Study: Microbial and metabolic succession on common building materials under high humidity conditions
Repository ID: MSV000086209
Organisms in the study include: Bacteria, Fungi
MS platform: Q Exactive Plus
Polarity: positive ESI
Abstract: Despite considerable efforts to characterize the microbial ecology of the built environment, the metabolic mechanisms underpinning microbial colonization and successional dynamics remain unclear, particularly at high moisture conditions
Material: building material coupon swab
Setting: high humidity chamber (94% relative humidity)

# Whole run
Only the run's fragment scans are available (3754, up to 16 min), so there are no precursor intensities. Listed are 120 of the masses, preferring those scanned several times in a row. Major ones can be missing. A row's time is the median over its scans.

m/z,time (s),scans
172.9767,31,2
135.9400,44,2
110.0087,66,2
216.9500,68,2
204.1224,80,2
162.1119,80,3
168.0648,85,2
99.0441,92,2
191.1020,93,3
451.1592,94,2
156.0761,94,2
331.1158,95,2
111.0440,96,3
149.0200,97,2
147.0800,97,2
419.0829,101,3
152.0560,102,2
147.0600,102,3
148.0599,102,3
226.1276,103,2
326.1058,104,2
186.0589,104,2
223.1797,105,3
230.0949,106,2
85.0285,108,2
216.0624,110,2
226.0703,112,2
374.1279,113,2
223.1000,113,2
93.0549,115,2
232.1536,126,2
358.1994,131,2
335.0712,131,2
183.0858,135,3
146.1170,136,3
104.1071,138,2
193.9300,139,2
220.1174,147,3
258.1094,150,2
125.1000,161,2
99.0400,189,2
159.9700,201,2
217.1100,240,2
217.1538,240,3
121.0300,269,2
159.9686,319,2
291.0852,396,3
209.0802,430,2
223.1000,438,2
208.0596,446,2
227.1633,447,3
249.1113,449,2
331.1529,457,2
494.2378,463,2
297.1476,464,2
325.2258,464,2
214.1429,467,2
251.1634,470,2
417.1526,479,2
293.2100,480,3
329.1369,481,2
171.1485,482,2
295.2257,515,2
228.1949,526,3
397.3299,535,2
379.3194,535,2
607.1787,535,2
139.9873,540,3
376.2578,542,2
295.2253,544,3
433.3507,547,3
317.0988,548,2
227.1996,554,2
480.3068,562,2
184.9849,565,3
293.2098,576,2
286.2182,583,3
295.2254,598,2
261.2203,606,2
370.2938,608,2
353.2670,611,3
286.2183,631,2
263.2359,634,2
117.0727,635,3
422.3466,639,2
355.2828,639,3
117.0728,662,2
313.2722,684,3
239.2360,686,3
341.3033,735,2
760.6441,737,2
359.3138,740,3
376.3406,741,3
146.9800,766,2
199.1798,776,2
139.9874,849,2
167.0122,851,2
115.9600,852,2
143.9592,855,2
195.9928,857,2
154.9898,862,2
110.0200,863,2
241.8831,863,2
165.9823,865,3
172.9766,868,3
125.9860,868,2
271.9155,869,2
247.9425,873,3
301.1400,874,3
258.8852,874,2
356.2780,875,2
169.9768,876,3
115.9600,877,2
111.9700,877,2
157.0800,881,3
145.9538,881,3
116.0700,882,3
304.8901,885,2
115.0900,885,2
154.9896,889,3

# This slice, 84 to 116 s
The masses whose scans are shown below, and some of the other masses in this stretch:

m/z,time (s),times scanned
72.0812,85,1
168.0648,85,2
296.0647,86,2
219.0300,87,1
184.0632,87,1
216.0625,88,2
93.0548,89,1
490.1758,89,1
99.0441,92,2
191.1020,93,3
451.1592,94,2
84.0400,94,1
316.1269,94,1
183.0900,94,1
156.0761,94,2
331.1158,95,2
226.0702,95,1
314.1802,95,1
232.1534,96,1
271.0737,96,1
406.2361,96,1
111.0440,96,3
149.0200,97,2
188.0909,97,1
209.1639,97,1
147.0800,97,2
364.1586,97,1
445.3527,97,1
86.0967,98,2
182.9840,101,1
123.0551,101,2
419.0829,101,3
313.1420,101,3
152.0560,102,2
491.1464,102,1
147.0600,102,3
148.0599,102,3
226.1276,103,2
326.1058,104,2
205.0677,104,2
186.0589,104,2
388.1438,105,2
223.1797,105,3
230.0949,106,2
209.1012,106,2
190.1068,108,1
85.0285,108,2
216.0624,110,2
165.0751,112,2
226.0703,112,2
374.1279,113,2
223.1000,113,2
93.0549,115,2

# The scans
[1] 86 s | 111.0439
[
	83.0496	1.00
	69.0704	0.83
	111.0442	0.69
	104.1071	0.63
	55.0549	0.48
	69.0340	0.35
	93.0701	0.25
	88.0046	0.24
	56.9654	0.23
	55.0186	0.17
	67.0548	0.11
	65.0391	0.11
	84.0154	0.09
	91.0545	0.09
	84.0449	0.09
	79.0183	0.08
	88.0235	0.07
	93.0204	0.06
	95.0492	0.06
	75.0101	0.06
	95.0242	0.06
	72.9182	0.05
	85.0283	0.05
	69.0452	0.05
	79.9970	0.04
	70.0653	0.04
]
Ion formula C6H7O2+; adduct and structure open. May be an in-source fragment.
Peak formulas, by exact mass:
m/z 55.0186 C3H3O+ loss of C3H4O
m/z 55.0549 C4H7+ loss of C2O2
m/z 65.0391 C5H5+ loss of CH2O2
m/z 67.0548 C5H7+ loss of CO2
m/z 69.0340 C4H5O+ loss of C2H2O
m/z 79.0183 C5H3O+ loss of CH4O
m/z 83.0496 C5H7O+ loss of CO
m/z 85.0283 C4H5O2+ loss of C2H2
m/z 111.0442 C6H7O2+ (precursor)

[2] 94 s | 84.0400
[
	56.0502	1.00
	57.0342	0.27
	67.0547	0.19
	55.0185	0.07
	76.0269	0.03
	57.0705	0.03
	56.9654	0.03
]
Not annotated.

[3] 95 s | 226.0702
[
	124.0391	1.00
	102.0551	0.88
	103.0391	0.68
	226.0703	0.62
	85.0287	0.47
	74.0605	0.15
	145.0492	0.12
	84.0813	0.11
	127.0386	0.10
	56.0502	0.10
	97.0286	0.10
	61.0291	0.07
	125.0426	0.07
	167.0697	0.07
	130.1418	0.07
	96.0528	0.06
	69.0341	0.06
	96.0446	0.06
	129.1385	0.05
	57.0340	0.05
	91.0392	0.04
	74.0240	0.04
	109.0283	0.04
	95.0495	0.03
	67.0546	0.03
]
Ion formula C10H12NO5+; adduct and structure open.
Peak formulas, by exact mass:
m/z 56.0502 C3H6N+
m/z 57.0340 C3H5O+
m/z 61.0291 C2H5O2+
m/z 69.0341 C4H5O+
m/z 74.0240 C2H4NO2+
m/z 74.0605 C3H8NO+
m/z 85.0287 C4H5O2+
m/z 91.0392 C3H7O3+
m/z 96.0446 C5H6NO+
m/z 97.0286 C5H5O2+
m/z 102.0551 C4H8NO2+
m/z 103.0391 C4H7O3+
m/z 109.0283 C6H5O2+
m/z 124.0391 C6H6NO2+
m/z 127.0386 C6H7O3+ loss of C4H5NO2
m/z 145.0492 C6H9O4+ loss of C4H3NO
m/z 167.0697 C9H11O3+ loss of CHNO2
m/z 226.0703 C10H12NO5+ (precursor)
Candidates for C10H12NO5 [M]+, with the chance of each:
0.09 O=C(O)CC(O)C[n+]1cccc(C(=O)O)c1 (in silico)
0.07 O=C(O)c1ccc[n+](CCC(O)C(=O)O)c1 (in silico)
0.84 none of these

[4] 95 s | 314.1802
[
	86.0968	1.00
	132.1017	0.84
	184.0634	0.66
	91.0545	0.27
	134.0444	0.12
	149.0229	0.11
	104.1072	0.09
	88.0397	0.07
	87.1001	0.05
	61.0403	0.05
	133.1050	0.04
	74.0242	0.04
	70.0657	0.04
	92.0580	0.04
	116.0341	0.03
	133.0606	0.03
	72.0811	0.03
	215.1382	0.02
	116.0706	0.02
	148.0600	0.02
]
Best ion formula, uncertain: C12H28NO8+. This spectrum alone may not be enough to confirm it.
Peak formulas, by exact mass:
m/z 91.0545 C7H7+
m/z 149.0229 C8H5O3+

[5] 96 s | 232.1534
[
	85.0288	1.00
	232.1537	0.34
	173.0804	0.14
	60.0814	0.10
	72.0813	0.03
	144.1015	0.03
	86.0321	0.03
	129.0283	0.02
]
Lipid CAR 4:0 (C11H21NO4, [M+H]+), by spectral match. Branching and the place of the chain on the backbone are not determined.
Peak formulas, by exact mass:
m/z 60.0814 C3H10N+
m/z 85.0288 C4H5O2+
m/z 144.1015 C7H14NO2+ loss of C4H8O2
m/z 173.0804 C8H13O4+ loss of C3H9N
m/z 232.1537 C11H22NO4+ (precursor)

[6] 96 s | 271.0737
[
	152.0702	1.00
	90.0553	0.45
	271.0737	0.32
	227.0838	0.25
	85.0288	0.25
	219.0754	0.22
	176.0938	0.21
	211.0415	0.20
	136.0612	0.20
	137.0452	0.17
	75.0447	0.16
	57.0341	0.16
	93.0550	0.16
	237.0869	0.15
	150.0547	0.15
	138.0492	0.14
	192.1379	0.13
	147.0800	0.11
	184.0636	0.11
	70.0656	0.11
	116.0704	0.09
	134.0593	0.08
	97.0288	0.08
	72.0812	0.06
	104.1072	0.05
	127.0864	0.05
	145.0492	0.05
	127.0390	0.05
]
Losses from the precursor: H2S to 237.0869, CO2 to 227.0838. Ranked ion formulas (unconfirmed): C11H15N2O4S+ 0.66. The first would be C11H14N2O4S as [M+H]+. Assuming C11H15N2O4S+: fragments: 237.0869 C11H13N2O4+, 227.0838 C10H15N2O2S+, 219.0754 C11H11N2O3+, 211.0415 C10H11O3S+, 152.0702 C8H10NO2+, 150.0547 C8H8NO2+, 147.0800 C10H11O+, 145.0492 C6H9O4+, 136.0612 C4H10NO4+, 134.0593 C8H8NO+, 127.0864 C6H11N2O+, 127.0390 C6H7O3+, 116.0704 C5H10NO2+, 97.0288 C5H5O2+, 93.0550 C3H9O3+, 90.0553 C3H8NO2+, 85.0288 C4H5O2+, 75.0447 C3H7O2+, 72.0812 C4H10N+, 70.0656 C4H8N+, 57.0341 C3H5O+.

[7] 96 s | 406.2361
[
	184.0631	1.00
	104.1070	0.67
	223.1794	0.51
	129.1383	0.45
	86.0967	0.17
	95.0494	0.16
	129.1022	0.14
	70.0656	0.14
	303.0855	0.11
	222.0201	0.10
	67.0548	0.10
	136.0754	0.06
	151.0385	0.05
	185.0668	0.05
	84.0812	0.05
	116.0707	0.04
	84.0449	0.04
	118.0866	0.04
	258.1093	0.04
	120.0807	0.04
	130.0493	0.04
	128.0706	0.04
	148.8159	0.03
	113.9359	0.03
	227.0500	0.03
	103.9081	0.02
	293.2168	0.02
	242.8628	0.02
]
Small ions: 129.1383 C7H17N2+, 129.1022 C6H13N2O+, 104.1070 C5H14NO+, 95.0494 C6H7O+, 86.0967 C5H12N+, 70.0656 C4H8N+, 67.0548 C5H7+. Ranked ion formulas (unconfirmed): C18H36N3O5S+ 0.11.

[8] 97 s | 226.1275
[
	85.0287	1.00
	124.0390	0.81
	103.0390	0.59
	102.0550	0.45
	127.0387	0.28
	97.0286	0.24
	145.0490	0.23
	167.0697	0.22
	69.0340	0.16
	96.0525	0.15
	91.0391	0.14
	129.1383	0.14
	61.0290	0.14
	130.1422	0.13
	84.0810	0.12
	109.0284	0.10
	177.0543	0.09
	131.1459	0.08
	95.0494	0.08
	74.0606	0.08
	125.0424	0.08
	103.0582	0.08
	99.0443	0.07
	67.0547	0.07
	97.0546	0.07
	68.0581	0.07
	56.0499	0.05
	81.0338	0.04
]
Ion formula C8H20NO6+; adduct and structure open.
Peak formulas, by exact mass:
m/z 61.0290 C2H5O2+
m/z 67.0547 C5H7+
m/z 69.0340 C4H5O+
m/z 81.0338 C5H5O+
m/z 85.0287 C4H5O2+
m/z 91.0391 C3H7O3+
m/z 95.0494 C6H7O+
m/z 97.0286 C5H5O2+
m/z 99.0443 C5H7O2+
m/z 103.0390 C4H7O3+
m/z 109.0284 C6H5O2+
m/z 127.0387 C6H7O3+
m/z 145.0490 C6H9O4+

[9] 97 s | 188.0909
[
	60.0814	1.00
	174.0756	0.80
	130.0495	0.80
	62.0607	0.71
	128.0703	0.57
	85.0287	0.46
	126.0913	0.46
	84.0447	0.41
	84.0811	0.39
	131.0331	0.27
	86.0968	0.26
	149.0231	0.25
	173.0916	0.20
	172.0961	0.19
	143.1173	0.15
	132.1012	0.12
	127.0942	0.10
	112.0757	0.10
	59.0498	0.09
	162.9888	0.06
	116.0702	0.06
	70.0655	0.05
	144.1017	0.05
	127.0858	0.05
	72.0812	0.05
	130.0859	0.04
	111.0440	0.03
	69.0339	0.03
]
Best ion formula, uncertain: C8H14NO4+.
Peak formulas, by exact mass:
m/z 59.0498 C3H7O+
m/z 60.0814 C3H10N+
m/z 62.0607 C2H8NO+
m/z 70.0655 C4H8N+
m/z 72.0812 C4H10N+
m/z 84.0447 C4H6NO+
m/z 84.0811 C5H10N+
m/z 85.0287 C4H5O2+
m/z 86.0968 C5H12N+
m/z 112.0757 C6H10NO+ loss of C2H4O3
m/z 116.0702 C5H10NO2+ loss of C3H4O2
m/z 126.0913 C7H12NO+ loss of CH2O3
m/z 128.0703 C6H10NO2+ loss of C2H4O2
m/z 130.0495 C5H8NO3+ loss of C3H6O
m/z 130.0859 C6H12NO2+ loss of C2H2O2
m/z 131.0331 C5H7O4+ loss of C3H7N
m/z 132.1012 C6H14NO2+ loss of C2O2
m/z 144.1017 C7H14NO2+ loss of CO2
m/z 174.0756 C7H12NO4+ loss of CH2

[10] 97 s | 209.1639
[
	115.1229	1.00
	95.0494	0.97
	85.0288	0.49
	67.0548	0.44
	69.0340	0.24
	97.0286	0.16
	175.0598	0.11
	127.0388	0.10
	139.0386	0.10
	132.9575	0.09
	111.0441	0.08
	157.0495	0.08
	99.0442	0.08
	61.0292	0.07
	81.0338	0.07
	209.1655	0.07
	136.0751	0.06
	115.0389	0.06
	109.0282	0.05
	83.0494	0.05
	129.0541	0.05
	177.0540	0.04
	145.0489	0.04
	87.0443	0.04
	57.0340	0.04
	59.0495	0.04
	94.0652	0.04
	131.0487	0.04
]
Ion C12H21N2O+, likely [M+H]+ of C12H20N2O; structure open.
Peak formulas, by exact mass:
m/z 57.0340 C3H5O+
m/z 59.0495 C3H7O+
m/z 67.0548 C5H7+
m/z 69.0340 C4H5O+
m/z 81.0338 C5H5O+
m/z 83.0494 C5H7O+
m/z 95.0494 C6H7O+
m/z 115.1229 C6H15N2+ loss of C6H6O
m/z 136.0751 C8H10NO+ loss of C4H11N
m/z 209.1655 C12H21N2O+ (precursor)
Candidates for C12H20N2O [M+H]+, with the chance of each:
0.09 1-[(2R,5S)-2,5-dimethylpiperazin-1-yl]hexa-2,4-dien-1-one, CC=CC=CC(=O)N1CC(C)NCC1C
0.08 1-(2,6-dimethylpiperazin-1-yl)hexa-2,4-dien-1-one, CC=CC=CC(=O)N1C(C)CNCC1C
0.83 none of these

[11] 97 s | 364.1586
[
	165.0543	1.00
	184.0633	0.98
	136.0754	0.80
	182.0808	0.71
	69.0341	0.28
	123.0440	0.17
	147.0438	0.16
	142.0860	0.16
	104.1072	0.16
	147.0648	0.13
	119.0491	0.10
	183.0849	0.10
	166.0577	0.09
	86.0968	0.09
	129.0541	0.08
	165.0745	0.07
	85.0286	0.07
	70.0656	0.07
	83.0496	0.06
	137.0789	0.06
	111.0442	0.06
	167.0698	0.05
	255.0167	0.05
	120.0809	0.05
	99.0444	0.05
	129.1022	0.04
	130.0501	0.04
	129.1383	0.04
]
Small ions: 123.0440 C7H7O2+, 111.0442 C6H7O2+, 104.1072 C5H14NO+, 86.0968 C5H12N+, 85.0286 C4H5O2+, 83.0496 C5H7O+, 70.0656 C4H8N+, 69.0341 C4H5O+.

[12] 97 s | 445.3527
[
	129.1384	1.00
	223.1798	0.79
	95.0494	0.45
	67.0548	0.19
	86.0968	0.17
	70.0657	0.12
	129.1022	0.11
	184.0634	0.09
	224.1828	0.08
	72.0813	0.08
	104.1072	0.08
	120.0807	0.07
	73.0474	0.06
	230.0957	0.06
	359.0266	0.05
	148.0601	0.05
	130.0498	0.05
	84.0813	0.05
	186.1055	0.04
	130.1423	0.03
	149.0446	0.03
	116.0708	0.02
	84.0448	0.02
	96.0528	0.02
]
Ion formula C26H45N4O2+; adduct and structure open.
Peak formulas, by exact mass:
m/z 67.0548 C5H7+
m/z 70.0657 C4H8N+
m/z 72.0813 C4H10N+
m/z 84.0813 C5H10N+
m/z 86.0968 C5H12N+
m/z 95.0494 C6H7O+
m/z 104.1072 C5H14NO+
m/z 120.0807 C8H10N+
m/z 129.1022 C6H13N2O+
m/z 129.1384 C7H17N2+
m/z 223.1798 C13H23N2O+
m/z 230.0957 C17H12N+

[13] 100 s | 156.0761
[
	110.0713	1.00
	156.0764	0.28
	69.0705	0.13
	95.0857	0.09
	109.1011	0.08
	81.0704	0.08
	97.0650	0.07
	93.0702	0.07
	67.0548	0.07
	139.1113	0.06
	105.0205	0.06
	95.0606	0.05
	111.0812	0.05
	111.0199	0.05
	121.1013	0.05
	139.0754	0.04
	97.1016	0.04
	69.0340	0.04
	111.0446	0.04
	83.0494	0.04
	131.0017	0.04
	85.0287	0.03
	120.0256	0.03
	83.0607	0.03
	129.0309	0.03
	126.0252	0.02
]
[M+H]+ of C6H9N3O2; a weak lead is histidine, NC(Cc1c[nH]cn1)C(=O)O or something close to it.
Peak formulas, by exact mass:
m/z 67.0548 C5H7+ loss of CH3N3O2
m/z 69.0340 C4H5O+ loss of C2H5N3O
m/z 69.0705 C5H9+ loss of CHN3O2
m/z 95.0606 C5H7N2+ loss of CH3NO2
m/z 110.0713 C5H8N3+ loss of CH2O2
m/z 156.0764 C6H10N3O2+ (precursor)
Candidates for C6H9N3O2 [M+H]+, with the chance of each:
0.46 histidine, NC(Cc1c[nH]cn1)C(=O)O
0.54 none of these

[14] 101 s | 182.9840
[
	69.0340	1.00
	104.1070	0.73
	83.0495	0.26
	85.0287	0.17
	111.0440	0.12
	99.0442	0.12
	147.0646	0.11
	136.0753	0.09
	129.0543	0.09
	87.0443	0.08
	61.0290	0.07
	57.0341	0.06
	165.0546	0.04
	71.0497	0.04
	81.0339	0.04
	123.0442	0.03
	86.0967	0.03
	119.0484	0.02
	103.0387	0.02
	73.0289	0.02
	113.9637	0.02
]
Likely inorganic or metal-containing ion. A better scan would help confirm this.

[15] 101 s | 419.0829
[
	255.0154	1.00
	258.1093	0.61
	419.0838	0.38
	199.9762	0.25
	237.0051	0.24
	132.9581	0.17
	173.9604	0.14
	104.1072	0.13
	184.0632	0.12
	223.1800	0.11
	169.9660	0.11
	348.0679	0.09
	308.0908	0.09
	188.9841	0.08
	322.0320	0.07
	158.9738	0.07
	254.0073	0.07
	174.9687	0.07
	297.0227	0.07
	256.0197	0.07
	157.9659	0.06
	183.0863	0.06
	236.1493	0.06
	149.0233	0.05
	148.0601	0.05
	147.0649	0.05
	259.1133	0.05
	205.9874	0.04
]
Small ions: 104.1072 C5H14NO+. Ranked ion formulas (unconfirmed): C12H20N4NaO9S+ 0.21.

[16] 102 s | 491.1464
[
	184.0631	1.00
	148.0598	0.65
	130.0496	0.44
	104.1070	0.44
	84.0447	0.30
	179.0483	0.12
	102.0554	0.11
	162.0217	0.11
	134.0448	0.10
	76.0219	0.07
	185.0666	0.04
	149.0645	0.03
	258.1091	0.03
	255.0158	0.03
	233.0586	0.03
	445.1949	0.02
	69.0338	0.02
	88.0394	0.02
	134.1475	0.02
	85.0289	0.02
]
Small ions: 130.0496 C5H8NO3+, 104.1070 C5H14NO+, 102.0554 C4H8NO2+, 84.0447 C4H6NO+. Ranked ion formulas (unconfirmed): C23H27N2O8S+ 0.21.

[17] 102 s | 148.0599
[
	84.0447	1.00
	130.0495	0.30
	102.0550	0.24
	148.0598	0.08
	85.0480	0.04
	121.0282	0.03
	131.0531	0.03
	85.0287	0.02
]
glutamic acid, C5H9NO4, [M+H]+, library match (level 2). SMILES NC(CCC(=O)O)C(=O)O.
Peak formulas, by exact mass:
m/z 84.0447 C4H6NO+ loss of CH2O2 + H2O
m/z 85.0287 C4H5O2+ loss of CH5NO2
m/z 102.0550 C4H8NO2+ loss of CH2O2
m/z 130.0495 C5H8NO3+ loss of H2O
m/z 148.0598 C5H10NO4+ (precursor)

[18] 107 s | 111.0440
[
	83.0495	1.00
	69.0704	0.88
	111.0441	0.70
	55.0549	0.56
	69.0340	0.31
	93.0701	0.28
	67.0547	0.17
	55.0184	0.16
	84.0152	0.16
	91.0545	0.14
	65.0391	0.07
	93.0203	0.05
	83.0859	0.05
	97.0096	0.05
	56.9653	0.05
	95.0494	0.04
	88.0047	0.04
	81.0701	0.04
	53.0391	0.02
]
Ion formula C6H7O2+; adduct and structure open.
Peak formulas, by exact mass:
m/z 55.0184 C3H3O+ loss of C3H4O
m/z 55.0549 C4H7+ loss of C2O2
m/z 65.0391 C5H5+ loss of CH2O2
m/z 67.0547 C5H7+ loss of CO2
m/z 69.0340 C4H5O+ loss of C2H2O
m/z 83.0495 C5H7O+ loss of CO
m/z 111.0441 C6H7O2+ (precursor)

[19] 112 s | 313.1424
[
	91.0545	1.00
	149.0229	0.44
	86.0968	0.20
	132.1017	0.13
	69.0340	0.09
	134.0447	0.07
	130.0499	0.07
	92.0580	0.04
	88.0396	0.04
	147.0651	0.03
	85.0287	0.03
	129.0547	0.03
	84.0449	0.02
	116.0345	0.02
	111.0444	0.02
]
Small ions: 132.1017 C6H14NO2+, 91.0545 C7H7+, 86.0968 C5H12N+, 69.0340 C4H5O+.

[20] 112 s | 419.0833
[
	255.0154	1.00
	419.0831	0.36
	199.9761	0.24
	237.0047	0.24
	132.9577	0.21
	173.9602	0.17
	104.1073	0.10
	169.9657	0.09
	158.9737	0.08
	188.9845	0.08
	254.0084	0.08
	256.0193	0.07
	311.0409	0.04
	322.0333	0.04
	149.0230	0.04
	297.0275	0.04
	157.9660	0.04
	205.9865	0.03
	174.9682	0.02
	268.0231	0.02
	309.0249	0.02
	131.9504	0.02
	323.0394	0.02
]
Small ions: 104.1073 C5H14NO+. Ranked ion formulas (unconfirmed): C12H20N4NaO9S+ 0.21.

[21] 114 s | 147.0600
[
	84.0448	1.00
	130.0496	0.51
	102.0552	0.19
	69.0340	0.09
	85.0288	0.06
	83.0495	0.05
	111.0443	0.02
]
Small ions: 84.0448 C4H6NO+, 69.0340 C4H5O+.

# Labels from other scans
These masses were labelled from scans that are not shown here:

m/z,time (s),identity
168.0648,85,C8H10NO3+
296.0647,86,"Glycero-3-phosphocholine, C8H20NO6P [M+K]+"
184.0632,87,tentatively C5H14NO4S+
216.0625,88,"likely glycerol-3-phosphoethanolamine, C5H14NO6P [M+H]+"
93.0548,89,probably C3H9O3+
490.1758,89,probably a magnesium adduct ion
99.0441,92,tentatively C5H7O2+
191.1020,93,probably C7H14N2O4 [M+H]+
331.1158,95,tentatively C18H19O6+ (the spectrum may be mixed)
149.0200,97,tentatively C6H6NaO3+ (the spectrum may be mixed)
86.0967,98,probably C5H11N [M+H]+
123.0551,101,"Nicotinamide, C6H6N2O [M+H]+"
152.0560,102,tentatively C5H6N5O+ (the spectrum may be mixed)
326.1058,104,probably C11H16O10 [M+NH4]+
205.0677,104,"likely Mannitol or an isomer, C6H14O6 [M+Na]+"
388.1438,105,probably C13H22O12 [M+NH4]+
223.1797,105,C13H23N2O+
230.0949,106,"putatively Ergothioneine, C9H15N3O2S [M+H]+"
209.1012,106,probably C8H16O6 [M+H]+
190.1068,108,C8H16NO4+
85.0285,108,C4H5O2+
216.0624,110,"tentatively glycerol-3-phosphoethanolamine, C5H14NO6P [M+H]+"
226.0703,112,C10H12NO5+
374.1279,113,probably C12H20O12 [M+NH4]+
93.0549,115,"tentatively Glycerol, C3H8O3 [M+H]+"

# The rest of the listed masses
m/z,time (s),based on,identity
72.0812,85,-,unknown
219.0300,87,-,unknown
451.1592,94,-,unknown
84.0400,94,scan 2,unknown
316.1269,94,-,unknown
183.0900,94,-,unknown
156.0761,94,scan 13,"tentatively histidine or an isomer, C6H9N3O2 [M+H]+"
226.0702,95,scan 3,C10H12NO5+
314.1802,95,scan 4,tentatively C12H28NO8+
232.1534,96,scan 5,"putatively CAR 4:0, C11H21NO4 [M+H]+"
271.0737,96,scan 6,unknown
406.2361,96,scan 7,unknown
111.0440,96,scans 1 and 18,C6H7O2+
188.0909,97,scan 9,tentatively C8H14NO4+
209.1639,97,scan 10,probably C12H20N2O [M+H]+
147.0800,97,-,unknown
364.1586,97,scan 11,unknown
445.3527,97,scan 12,C26H45N4O2+
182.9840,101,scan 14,probably an inorganic or metal-containing ion
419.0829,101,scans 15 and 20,unknown
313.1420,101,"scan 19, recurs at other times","unknown (perhaps background, or a peak's tail)"
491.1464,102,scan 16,unknown
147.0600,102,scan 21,unknown
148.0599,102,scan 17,"putatively glutamic acid, C5H9NO4 [M+H]+"
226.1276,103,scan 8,C8H20NO6+
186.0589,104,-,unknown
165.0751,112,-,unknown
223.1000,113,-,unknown